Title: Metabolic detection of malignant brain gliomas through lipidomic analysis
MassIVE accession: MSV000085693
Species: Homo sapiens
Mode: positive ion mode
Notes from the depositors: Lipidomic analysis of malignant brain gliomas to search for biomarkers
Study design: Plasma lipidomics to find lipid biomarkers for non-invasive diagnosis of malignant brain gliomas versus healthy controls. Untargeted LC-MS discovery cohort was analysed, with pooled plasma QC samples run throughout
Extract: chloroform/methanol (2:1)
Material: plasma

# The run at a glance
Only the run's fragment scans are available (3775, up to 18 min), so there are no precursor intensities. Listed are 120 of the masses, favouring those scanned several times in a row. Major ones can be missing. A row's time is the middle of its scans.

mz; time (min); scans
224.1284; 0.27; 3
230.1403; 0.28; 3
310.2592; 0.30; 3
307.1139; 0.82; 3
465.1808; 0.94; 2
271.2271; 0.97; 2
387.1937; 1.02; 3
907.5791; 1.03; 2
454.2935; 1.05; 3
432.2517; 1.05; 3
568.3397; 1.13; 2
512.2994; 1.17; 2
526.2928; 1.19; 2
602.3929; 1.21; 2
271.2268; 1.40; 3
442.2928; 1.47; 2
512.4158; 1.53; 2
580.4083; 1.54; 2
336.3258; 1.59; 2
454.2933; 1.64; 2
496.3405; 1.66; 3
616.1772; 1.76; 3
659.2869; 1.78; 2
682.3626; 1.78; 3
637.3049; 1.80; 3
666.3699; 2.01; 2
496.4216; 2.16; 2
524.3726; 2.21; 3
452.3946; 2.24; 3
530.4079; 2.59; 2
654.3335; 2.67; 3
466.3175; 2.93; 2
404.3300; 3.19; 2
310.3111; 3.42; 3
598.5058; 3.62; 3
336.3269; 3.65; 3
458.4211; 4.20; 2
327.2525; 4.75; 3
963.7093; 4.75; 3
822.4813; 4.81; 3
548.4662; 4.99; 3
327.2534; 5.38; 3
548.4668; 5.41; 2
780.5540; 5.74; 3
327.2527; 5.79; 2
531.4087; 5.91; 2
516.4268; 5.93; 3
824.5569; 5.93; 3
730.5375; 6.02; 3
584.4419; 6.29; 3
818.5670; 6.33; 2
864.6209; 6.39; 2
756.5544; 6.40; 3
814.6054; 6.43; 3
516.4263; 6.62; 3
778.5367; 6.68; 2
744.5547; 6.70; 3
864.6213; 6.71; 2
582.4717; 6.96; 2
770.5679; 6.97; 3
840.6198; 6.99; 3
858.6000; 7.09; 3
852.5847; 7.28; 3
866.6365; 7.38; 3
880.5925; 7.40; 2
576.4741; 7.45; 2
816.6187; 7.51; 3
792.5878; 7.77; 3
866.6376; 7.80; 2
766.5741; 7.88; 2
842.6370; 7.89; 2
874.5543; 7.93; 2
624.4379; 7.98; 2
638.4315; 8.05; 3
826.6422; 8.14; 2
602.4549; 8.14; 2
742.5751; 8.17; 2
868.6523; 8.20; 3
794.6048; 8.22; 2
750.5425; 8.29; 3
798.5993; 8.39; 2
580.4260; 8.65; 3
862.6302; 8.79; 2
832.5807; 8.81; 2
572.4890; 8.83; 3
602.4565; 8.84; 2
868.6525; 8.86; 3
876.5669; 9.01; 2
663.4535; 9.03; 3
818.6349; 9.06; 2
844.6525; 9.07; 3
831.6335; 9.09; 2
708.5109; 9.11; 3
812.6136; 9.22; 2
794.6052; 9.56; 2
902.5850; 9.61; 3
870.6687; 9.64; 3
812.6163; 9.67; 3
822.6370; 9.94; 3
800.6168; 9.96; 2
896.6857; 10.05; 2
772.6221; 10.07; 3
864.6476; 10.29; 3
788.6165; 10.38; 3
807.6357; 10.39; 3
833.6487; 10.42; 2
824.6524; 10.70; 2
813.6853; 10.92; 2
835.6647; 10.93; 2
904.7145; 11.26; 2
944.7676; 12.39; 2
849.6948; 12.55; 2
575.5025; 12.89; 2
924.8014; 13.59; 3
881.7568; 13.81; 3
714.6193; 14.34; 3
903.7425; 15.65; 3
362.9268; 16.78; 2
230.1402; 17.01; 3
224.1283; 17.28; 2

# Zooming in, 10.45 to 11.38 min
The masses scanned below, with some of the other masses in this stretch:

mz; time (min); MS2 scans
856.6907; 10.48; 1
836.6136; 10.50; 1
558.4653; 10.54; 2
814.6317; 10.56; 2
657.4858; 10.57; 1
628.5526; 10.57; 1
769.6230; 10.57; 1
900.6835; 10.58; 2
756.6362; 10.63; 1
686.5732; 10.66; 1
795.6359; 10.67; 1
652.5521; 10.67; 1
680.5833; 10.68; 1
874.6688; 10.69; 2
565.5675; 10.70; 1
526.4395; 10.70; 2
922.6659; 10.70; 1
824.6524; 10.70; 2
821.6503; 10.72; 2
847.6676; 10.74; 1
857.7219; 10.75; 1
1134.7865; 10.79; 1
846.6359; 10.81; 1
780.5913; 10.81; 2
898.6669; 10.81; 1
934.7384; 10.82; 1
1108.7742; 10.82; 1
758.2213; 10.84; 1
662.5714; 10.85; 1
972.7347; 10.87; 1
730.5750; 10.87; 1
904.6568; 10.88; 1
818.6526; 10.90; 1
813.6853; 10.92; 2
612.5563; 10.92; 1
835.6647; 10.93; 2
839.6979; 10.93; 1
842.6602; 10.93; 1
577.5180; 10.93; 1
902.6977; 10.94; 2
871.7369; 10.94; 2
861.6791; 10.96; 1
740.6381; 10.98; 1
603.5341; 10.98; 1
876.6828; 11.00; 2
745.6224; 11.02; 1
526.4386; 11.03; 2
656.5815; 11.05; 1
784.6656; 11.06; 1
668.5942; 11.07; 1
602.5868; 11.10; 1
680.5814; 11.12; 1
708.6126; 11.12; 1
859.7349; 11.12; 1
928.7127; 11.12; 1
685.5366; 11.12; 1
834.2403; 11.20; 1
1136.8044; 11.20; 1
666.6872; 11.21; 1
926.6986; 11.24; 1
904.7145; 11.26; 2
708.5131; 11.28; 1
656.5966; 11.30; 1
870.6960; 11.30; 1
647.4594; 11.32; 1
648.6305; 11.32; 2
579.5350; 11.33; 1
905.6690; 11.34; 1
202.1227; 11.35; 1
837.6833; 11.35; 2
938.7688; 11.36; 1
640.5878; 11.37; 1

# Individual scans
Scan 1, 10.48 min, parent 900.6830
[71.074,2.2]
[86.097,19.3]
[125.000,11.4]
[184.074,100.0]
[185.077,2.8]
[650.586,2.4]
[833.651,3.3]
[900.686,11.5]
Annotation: The ion is C54H95NO7P+. Likely class: Glycerophospholipids.
Peak formulas, by exact mass: 900.686 C54H95NO7P+ precursor; 184.074 C5H15NO4P+; 125.000 C2H6O4P+; 86.097 C5H12N+

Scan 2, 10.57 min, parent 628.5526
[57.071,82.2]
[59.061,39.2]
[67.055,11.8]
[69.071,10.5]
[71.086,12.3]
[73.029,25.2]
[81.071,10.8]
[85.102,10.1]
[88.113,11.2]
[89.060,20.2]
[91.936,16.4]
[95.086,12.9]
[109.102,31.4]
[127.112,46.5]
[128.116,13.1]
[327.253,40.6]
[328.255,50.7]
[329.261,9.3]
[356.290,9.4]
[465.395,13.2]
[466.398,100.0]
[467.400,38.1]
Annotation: The ion is C37H74NO6+. Likely class: Glycerolipids.
Peak formulas, by exact mass: 327.253 C19H35O4+; 127.112 C8H15O+; 109.102 C8H13+; 95.086 C7H11+; 85.102 C6H13+; 81.071 C6H9+; 73.029 C3H5O2+; 71.086 C5H11+; 69.071 C5H9+; 67.055 C5H7+; 57.071 C4H9+

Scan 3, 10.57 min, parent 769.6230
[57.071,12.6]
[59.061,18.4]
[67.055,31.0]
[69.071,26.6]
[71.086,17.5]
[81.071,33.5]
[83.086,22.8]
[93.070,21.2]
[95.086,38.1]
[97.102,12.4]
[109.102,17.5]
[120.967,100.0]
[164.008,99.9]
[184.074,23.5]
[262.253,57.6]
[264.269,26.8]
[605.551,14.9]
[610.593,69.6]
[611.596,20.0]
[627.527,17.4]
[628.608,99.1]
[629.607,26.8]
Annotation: Ion formula probably C44H86N2O6P+.
Peak formulas, by exact mass: 628.608 C42H78NO2+; 610.593 C42H76NO+; 264.269 C18H34N+; 262.253 C18H32N+; 184.074 C5H15NO4P+; 109.102 C8H13+; 97.102 C7H13+; 95.086 C7H11+; 93.070 C7H9+; 83.086 C6H11+; 81.071 C6H9+; 71.086 C5H11+; 69.071 C5H9+; 67.055 C5H7+; 59.061 C2H7N2+; 57.071 C4H9+

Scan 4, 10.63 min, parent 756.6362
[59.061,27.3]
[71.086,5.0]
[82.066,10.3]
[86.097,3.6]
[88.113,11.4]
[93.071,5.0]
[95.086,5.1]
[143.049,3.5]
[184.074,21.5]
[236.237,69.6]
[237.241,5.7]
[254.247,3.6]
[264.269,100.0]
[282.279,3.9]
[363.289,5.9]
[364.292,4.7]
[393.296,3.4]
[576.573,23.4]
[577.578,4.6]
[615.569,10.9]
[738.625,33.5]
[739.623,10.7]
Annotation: hexosylceramide; HexCer 38:1;O2; C44H85NO8; [M+H]+.
Peak formulas, by exact mass: 738.625 C44H84NO7+ (loss of H2O); 576.573 C38H74NO2+; 363.289 C23H39O3+; 264.269 C18H34N+; 236.237 C16H30N+; 95.086 C7H11+; 93.071 C7H9+; 88.113 C5H14N+; 82.066 C5H8N+; 71.086 C5H11+

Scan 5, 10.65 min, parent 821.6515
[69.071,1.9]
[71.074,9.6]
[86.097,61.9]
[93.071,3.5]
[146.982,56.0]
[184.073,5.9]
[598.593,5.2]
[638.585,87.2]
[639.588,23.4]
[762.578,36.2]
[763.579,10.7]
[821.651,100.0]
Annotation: Ion C46H91N2NaO6P+, likely [M+Na]+ of C46H91N2O6P; structure open. Likely class: Sphingolipids.
Peak formulas, by exact mass: 821.651 C46H91N2NaO6P+ precursor; 763.579 C42H81N2NaO6P+ (loss of C4H10); 762.578 C43H82NNaO6P+ (loss of C3H9N); 146.982 C2H5NaO4P+; 93.071 C7H9+; 86.097 C5H12N+

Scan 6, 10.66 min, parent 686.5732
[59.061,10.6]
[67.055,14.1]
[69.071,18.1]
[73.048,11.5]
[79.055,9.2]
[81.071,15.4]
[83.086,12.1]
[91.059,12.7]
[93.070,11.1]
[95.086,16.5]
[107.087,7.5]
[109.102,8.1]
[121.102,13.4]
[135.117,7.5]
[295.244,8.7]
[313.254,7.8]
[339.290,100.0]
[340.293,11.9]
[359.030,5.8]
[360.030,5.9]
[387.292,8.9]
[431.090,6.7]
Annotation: Ion C43H76NO5+, likely [M+NH4]+ of C43H72O5; structure open. Likely class: Glycerolipids.
Peak formulas, by exact mass: 387.292 C25H39O3+; 339.290 C21H39O3+; 313.254 C22H33O+; 295.244 C22H31+; 135.117 C10H15+; 121.102 C9H13+; 109.102 C8H13+; 107.087 C8H11+; 95.086 C7H11+; 93.070 C7H9+; 83.086 C6H11+; 81.071 C6H9+; 79.055 C6H7+; 69.071 C5H9+; 67.055 C5H7+

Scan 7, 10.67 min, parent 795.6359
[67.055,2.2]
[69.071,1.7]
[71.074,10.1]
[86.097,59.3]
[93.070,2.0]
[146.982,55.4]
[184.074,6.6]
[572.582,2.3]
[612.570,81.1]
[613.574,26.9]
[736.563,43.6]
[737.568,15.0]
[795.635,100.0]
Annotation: Ion C44H89N2NaO6P+, likely [M+Na]+ of C44H89N2O6P; structure open.
Peak formulas, by exact mass: 795.635 C44H89N2NaO6P+ precursor; 736.563 C41H80NNaO6P+ (loss of C3H9N); 146.982 C2H5NaO4P+; 86.097 C5H12N+

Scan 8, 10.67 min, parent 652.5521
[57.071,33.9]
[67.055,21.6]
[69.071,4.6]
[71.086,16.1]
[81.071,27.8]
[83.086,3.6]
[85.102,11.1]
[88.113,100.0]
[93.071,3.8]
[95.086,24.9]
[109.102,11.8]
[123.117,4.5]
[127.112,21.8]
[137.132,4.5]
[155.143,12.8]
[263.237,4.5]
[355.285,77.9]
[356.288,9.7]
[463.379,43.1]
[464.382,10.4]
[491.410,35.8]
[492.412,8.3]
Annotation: The ion is C39H74NO6+. Likely class: Glycerolipids.
Peak formulas, by exact mass: 491.410 C31H55O4+; 463.379 C29H51O4+; 355.285 C21H39O4+; 263.237 C18H31O+; 155.143 C10H19O+; 137.132 C10H17+; 127.112 C8H15O+; 123.117 C9H15+; 109.102 C8H13+; 95.086 C7H11+; 85.102 C6H13+; 81.071 C6H9+; 71.086 C5H11+; 69.071 C5H9+; 67.055 C5H7+; 57.071 C4H9+

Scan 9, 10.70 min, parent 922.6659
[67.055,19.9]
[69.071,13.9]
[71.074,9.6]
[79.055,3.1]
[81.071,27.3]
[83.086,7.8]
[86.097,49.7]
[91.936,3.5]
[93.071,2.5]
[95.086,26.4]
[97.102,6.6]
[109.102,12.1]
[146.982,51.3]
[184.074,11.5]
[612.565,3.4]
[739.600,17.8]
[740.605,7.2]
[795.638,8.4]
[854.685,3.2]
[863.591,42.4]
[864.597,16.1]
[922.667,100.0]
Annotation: The ion is C54H94NNaO7P+. This ion alone may not settle the call.
Peak formulas, by exact mass: 922.667 C54H94NNaO7P+ precursor; 863.591 C51H85NaO7P+ (loss of C3H9N); 146.982 C2H5NaO4P+; 109.102 C8H13+; 97.102 C7H13+; 95.086 C7H11+; 93.071 C7H9+; 86.097 C5H12N+; 83.086 C6H11+; 81.071 C6H9+; 79.055 C6H7+; 69.071 C5H9+; 67.055 C5H7+

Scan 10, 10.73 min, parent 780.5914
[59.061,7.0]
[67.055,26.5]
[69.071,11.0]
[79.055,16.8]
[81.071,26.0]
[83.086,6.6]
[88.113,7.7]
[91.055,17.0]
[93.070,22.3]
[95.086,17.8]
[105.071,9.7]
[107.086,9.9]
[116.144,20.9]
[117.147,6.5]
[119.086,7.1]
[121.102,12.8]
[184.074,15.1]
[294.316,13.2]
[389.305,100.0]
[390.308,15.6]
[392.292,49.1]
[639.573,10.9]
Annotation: The ion is C45H83NO7P+. Likely class: Glycerophospholipids.
Peak formulas, by exact mass: 639.573 C43H75O3+; 392.292 C20H43NO4P+; 389.305 C25H41O3+; 294.316 C20H40N+; 184.074 C5H15NO4P+; 121.102 C9H13+; 119.086 C9H11+; 116.144 C7H18N+; 107.086 C8H11+; 105.071 C8H9+; 95.086 C7H11+; 93.070 C7H9+; 91.055 C7H7+; 88.113 C5H14N+; 83.086 C6H11+; 81.071 C6H9+; 79.055 C6H7+; 69.071 C5H9+; 67.055 C5H7+

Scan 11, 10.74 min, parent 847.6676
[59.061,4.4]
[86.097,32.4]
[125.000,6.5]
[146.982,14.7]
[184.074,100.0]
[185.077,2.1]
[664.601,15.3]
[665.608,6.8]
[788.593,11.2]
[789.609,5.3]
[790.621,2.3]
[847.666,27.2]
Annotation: The ion is C48H93N2NaO6P+. Likely class: Sphingolipids.
Peak formulas, by exact mass: 847.666 C48H93N2NaO6P+ precursor; 788.593 C45H84NNaO6P+ (loss of C3H9N); 86.097 C5H12N+; 59.061 C2H7N2+

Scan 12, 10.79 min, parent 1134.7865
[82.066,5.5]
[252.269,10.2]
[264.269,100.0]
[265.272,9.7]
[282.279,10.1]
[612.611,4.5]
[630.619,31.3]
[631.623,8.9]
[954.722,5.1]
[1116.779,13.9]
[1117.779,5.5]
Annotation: Ion C60H112NO18+, likely [M+H]+ of C60H111NO18; structure open. Likely class: Sphingolipids.
Peak formulas, by exact mass: 1116.779 C60H110NO17+ (loss of H2O); 630.619 C42H80NO2+; 282.279 C18H36NO+; 264.269 C18H34N+; 252.269 C17H34N+; 82.066 C5H8N+

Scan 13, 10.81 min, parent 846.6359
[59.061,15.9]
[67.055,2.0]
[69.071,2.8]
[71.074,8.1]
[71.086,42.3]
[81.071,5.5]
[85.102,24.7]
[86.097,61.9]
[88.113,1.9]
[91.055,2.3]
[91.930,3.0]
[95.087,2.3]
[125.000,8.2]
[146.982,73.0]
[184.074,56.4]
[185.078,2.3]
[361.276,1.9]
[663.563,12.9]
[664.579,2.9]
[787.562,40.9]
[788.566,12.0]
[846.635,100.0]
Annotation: Ion formula probably C48H90NNaO7P+.
Peak formulas, by exact mass: 846.635 C48H90NNaO7P+ precursor; 787.562 C45H81NaO7P+ (loss of C3H9N); 146.982 C2H5NaO4P+; 86.097 C5H12N+; 85.102 C6H13+; 81.071 C6H9+; 71.086 C5H11+

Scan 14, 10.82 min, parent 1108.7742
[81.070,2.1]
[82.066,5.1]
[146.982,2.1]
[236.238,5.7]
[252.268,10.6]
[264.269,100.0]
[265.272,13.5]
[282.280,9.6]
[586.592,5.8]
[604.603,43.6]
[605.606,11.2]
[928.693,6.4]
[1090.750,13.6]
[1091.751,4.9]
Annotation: Ion C58H110NO18+, likely [M+H]+ of C58H109NO18; structure open. Likely class: Sphingolipids.
Chance of each structure for C58H109NO18 [M+H]+: CCCCCCCCCCCCCC=CC(O)C(COC1OC(CO)C(OC2OC(CO)C(OC3OC(CO)C(O)C(O)C3O)C(O)C2O)C(O)C1O)NC(=O)CCCCCCCCCCCCCCCCCCCCC: 23%; iGb3Cer d18:1/22:0, CCCCCCCCCCCCCC=CC(O)C(COC1OC(CO)C(OC2OC(CO)C(O)C(OC3OC(CO)C(O)C(O)C3O)C2O)C(O)C1O)NC(=O)CCCCCCCCCCCCCCCCCCCCC: 11%; CCCCCCCCCCCCCC=CC(O)C(COC1OC(COC2OC(CO)C(OC3OC(CO)C(O)C(O)C3O)C(O)C2O)C(O)C(O)C1O)NC(=O)CCCCCCCCCCCCCCCCCCCCC: 4%; none of these: 62%
Peak formulas, by exact mass: 282.280 C18H36NO+; 264.269 C18H34N+; 236.238 C16H30N+; 82.066 C5H8N+

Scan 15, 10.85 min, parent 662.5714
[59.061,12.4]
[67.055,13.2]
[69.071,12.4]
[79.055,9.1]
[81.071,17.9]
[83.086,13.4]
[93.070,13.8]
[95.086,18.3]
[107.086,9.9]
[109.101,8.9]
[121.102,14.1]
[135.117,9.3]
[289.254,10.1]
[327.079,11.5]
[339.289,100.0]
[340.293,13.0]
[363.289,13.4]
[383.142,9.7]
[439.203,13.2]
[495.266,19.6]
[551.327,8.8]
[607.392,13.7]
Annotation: Level 3: DG 18:1_20:3 | C41H72O5 | [M+NH4]+.
Peak formulas, by exact mass: 339.289 C21H39O3+; 289.254 C20H33O+; 135.117 C10H15+; 121.102 C9H13+; 109.101 C8H13+; 107.086 C8H11+; 95.086 C7H11+; 93.070 C7H9+; 83.086 C6H11+; 81.071 C6H9+; 79.055 C6H7+; 69.071 C5H9+; 67.055 C5H7+

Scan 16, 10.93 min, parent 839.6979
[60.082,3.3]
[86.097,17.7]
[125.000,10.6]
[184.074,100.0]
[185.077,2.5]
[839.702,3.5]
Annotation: Fragments are those of a sphingomyelin. Mass fits SM 44:3;O2, C49H95N2O6P, as [M+H]+.
Peak formulas, by exact mass: 839.702 C49H96N2O6P+ precursor; 184.074 C5H15NO4P+; 125.000 C2H6O4P+; 86.097 C5H12N+

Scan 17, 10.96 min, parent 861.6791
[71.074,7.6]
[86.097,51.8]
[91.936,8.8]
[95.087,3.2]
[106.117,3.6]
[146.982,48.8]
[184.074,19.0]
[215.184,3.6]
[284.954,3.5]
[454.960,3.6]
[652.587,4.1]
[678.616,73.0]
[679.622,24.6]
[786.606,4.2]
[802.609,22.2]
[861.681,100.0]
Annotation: Comes out with scan 16, and together they fit one molecule, C49H95N2O6P, as [M+H]+ there and [M+Na]+ here. Probably SM 44:3;O2, C49H95N2O6P, as [M+Na]+. This ion alone may not settle the call.
Peak formulas, by exact mass: 861.681 C49H95N2NaO6P+ precursor; 802.609 C46H86NNaO6P+ (loss of C3H9N); 95.087 C7H11+; 86.097 C5H12N+

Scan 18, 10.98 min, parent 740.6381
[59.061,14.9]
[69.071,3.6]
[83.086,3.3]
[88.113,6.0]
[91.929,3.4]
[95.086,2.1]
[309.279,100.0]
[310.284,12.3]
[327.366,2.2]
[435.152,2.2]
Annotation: Small ions: 88.113 C5H14N+, 59.061 C2H7N2+.

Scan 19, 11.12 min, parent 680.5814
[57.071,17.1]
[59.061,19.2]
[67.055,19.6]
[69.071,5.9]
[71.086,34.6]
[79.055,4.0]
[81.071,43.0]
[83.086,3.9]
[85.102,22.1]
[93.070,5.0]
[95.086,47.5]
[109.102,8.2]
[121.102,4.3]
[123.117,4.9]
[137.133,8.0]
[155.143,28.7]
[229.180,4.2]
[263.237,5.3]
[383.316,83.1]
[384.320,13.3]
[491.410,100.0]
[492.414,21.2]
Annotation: [M+NH4]+ of TG 38:2, C41H74O6 (rule-based lipid annotation).
Peak formulas, by exact mass: 491.410 C31H55O4+; 383.316 C23H43O4+; 263.237 C18H31O+; 229.180 C13H25O3+; 155.143 C10H19O+; 137.133 C10H17+; 123.117 C9H15+; 121.102 C9H13+; 109.102 C8H13+; 95.086 C7H11+; 93.070 C7H9+; 85.102 C6H13+; 81.071 C6H9+; 71.086 C5H11+; 69.071 C5H9+; 67.055 C5H7+; 57.071 C4H9+

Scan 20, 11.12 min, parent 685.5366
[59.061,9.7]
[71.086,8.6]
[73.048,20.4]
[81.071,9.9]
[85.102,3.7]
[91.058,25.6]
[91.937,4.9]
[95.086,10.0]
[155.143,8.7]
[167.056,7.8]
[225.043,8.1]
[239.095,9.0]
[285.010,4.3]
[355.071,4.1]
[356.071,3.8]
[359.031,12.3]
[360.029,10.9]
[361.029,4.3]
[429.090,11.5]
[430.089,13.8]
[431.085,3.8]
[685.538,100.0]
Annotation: Appears at about the same time as scan 19, and the two masses fit one molecule, C41H74O6, as [M+NH4]+ there and [M+Na]+ here. So this ion is probably C41H74NaO6+.

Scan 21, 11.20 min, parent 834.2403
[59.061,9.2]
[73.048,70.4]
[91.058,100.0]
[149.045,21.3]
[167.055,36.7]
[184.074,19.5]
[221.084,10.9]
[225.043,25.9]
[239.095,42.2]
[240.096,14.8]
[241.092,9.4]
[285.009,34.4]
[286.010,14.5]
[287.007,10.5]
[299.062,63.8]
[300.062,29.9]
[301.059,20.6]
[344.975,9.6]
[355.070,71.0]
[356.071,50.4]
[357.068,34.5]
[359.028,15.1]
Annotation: Likely siloxane background ion.

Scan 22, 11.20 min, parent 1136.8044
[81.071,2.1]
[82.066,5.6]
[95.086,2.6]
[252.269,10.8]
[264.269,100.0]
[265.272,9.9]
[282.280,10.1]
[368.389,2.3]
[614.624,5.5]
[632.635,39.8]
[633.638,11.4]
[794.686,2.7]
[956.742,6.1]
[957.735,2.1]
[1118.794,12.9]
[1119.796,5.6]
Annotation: Ion C60H114NO18+, likely [M+H]+ of C60H113NO18; structure open. Likely class: Sphingolipids.
Chance of each structure for C60H113NO18 [M+H]+: CCCCCCCCCCCCCC=CC(O)C(COC1OC(CO)C(OC2OC(CO)C(OC3OC(CO)C(O)C(O)C3O)C(O)C2O)C(O)C1O)NC(=O)CCCCCCCCCCCCCCCCCCCCCCC: 22%; CCCCCCCCCCCCCC=CC(O)C(COC1OC(CO)C(O)C(OC2OC(CO)C(O)C(O)C2O)C1OC1OC(CO)C(O)C(O)C1O)NC(=O)CCCCCCCCCCCCCCCCCCCCCCC: 11%; CCCCCCCCCCCCCC=CC(O)C(COC1OC(COC2OC(CO)C(OC3OC(CO)C(O)C(O)C3O)C(O)C2O)C(O)C(O)C1O)NC(=O)CCCCCCCCCCCCCCCCCCCCCCC: 9%; iGb3Cer d18:1/24:0, CCCCCCCCCCCCCC=CC(O)C(COC1OC(CO)C(OC2OC(CO)C(O)C(OC3OC(CO)C(O)C(O)C3O)C2O)C(O)C1O)NC(=O)CCCCCCCCCCCCCCCCCCCCCCC: 8%; none of these: 50%
Peak formulas, by exact mass: 1118.794 C60H112NO17+ (loss of H2O); 956.742 C54H102NO12+; 632.635 C42H82NO2+; 282.280 C18H36NO+; 264.269 C18H34N+; 252.269 C17H34N+; 82.066 C5H8N+

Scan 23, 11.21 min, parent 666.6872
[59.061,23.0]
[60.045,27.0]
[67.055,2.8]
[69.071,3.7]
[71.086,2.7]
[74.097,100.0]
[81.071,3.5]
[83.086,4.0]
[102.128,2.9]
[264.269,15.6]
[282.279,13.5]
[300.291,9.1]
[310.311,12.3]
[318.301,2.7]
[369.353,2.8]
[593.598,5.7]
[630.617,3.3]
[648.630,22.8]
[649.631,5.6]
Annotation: Small ions: 74.097 C4H12N+, 60.045 C2H6NO+, 59.061 C2H7N2+.

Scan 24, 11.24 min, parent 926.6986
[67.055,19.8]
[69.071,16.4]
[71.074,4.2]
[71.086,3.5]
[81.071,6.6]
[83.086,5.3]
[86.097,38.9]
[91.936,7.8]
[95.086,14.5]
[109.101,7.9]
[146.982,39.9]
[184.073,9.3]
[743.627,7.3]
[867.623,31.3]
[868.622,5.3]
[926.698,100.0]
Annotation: Probably PC O-46:6, C54H98NO7P, as [M+Na]+. This ion alone may not settle the call.
Peak formulas, by exact mass: 926.698 C54H98NNaO7P+ precursor; 868.622 C50H88NNaO7P+ (loss of C4H10); 867.623 C51H89NaO7P+ (loss of C3H9N); 146.982 C2H5NaO4P+; 109.101 C8H13+; 95.086 C7H11+; 86.097 C5H12N+; 83.086 C6H11+; 81.071 C6H9+; 71.086 C5H11+; 69.071 C5H9+; 67.055 C5H7+

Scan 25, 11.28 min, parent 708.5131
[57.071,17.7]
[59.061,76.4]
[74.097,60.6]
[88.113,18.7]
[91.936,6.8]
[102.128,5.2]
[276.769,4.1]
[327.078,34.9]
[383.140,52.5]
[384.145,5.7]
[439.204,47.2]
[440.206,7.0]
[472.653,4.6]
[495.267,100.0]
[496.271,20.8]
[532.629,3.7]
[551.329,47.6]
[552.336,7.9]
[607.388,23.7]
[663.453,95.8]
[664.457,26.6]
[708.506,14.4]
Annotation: Small ions: 102.128 C6H16N+, 88.113 C5H14N+, 74.097 C4H12N+, 59.061 C2H7N2+, 57.071 C4H9+.

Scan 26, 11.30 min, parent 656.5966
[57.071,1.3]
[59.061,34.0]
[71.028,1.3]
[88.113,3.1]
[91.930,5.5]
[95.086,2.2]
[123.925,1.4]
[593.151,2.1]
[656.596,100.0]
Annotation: Ion formula probably C41H79NNaO3+. This ion alone may not settle the call.

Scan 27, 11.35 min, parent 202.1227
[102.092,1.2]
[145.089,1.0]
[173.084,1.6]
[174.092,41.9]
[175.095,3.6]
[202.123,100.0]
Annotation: [M+H]+ of C13H15NO; best candidate, uncertain: 6-ethoxy-2,4-dimethylquinoline, CCOc1ccc2nc(C)cc(C)c2c1.
Chance of each structure for C13H15NO [M+H]+: 6-ethoxy-2,4-dimethylquinoline, CCOc1ccc2nc(C)cc(C)c2c1: 66%; none of these: 34%
Peak formulas, by exact mass: 202.123 C13H16NO+ precursor; 174.092 C11H12NO+ (loss of C2H4)

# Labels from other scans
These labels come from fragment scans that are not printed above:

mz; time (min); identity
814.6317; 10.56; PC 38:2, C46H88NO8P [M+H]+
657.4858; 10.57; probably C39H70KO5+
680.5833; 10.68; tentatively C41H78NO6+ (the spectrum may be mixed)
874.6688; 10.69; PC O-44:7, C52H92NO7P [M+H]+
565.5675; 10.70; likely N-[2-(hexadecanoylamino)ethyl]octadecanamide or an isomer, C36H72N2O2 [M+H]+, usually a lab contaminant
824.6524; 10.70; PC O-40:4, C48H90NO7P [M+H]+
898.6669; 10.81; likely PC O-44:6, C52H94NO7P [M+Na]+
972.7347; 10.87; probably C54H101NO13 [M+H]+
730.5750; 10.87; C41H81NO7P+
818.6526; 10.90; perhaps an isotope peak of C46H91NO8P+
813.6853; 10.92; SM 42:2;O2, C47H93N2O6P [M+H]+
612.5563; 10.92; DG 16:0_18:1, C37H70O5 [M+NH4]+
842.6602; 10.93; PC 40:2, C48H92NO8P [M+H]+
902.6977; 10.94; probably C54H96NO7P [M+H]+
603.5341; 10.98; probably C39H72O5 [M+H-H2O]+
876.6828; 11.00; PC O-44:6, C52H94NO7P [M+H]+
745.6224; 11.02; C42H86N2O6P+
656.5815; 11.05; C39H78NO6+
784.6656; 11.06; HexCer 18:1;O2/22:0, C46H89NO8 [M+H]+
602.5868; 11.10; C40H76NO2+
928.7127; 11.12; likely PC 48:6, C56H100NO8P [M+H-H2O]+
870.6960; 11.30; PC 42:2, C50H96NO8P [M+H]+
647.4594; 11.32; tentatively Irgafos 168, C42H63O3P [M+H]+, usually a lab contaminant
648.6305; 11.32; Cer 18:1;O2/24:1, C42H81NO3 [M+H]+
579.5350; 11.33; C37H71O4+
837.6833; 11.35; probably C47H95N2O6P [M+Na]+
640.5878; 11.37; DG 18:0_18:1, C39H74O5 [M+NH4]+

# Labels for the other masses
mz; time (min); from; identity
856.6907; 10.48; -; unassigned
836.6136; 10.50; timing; probably [M+Na]+ of the molecule that gives 814.6317 (PC 38:2)
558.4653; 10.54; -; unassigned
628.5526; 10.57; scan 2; C37H74NO6+
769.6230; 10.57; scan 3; tentatively C44H86N2O6P+
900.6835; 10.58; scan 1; C54H95NO7P+
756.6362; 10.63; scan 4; HexCer 38:1;O2, C44H85NO8 [M+H]+
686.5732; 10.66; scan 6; probably C43H72O5 [M+NH4]+
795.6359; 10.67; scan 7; probably C44H89N2O6P [M+Na]+
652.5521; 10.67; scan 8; C39H74NO6+
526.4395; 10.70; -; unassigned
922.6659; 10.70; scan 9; probably C54H94NNaO7P+
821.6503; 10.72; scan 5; probably C46H91N2O6P [M+Na]+
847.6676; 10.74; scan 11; C48H93N2NaO6P+
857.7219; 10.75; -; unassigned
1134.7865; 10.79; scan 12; probably C60H111NO18 [M+H]+
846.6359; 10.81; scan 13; tentatively C48H90NNaO7P+
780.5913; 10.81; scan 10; C45H83NO7P+
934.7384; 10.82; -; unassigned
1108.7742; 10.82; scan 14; probably C58H109NO18 [M+H]+
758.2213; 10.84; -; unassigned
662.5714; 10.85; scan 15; DG 18:1_20:3, C41H72O5 [M+NH4]+
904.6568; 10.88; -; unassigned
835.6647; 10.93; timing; probably [M+Na]+ of the molecule that gives 813.6853 (SM 42:2;O2)
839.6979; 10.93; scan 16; SM 44:3;O2, C49H95N2O6P [M+H]+
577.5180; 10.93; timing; probably [M+H-H2O]+ of the molecule that gives 612.5563 (DG 16:0_18:1)
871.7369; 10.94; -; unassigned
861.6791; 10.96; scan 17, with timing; probably [M+Na]+ of the molecule that gives 839.6979 (SM 44:3;O2)
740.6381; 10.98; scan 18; unassigned
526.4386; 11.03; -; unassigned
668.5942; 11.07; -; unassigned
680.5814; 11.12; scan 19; TG 38:2, C41H74O6 [M+NH4]+
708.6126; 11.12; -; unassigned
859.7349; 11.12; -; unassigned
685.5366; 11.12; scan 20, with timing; probably [M+Na]+ of the molecule that gives 680.5814 (TG 38:2)
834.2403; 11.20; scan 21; probably a siloxane background ion
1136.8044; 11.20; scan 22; probably C60H113NO18 [M+H]+
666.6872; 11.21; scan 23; unassigned
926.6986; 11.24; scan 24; likely PC O-46:6, C54H98NO7P [M+Na]+
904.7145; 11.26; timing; probably [M+H]+ of the molecule that gives 926.6986 (likely PC O-46:6)
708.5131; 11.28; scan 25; unassigned
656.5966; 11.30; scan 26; tentatively C41H79NNaO3+
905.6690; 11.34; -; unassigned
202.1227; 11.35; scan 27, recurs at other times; tentatively 6-ethoxy-2,4-dimethylquinoline, C13H15NO [M+H]+ (perhaps background, or a peak's tail)
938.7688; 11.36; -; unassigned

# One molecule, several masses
- At 10.56 min, 2 masses probably come from one molecule, PC 38:2 (C46H88NO8P): 814.6317 [M+H]+ and 836.6136 [M+Na]+.
- At 10.92 min, 2 masses probably come from one molecule, SM 42:2;O2 (C47H93N2O6P): 813.6853 [M+H]+ and 835.6647 [M+Na]+.
- At 10.92 min, 2 masses probably come from one molecule, DG 16:0_18:1 (C37H70O5): 612.5563 [M+NH4]+ and 577.5180 [M+H-H2O]+.
- At 10.93 min, 2 masses probably come from one molecule, SM 44:3;O2 (C49H95N2O6P): 839.6979 [M+H]+ and 861.6791 [M+Na]+.
- At 11.12 min, 2 masses probably come from one molecule, TG 38:2 (C41H74O6): 680.5814 [M+NH4]+ and 685.5366 [M+Na]+.
- At 11.24 min, 2 masses probably come from one molecule, likely PC O-46:6 (C54H98NO7P): 926.6986 [M+Na]+ and 904.7145 [M+H]+.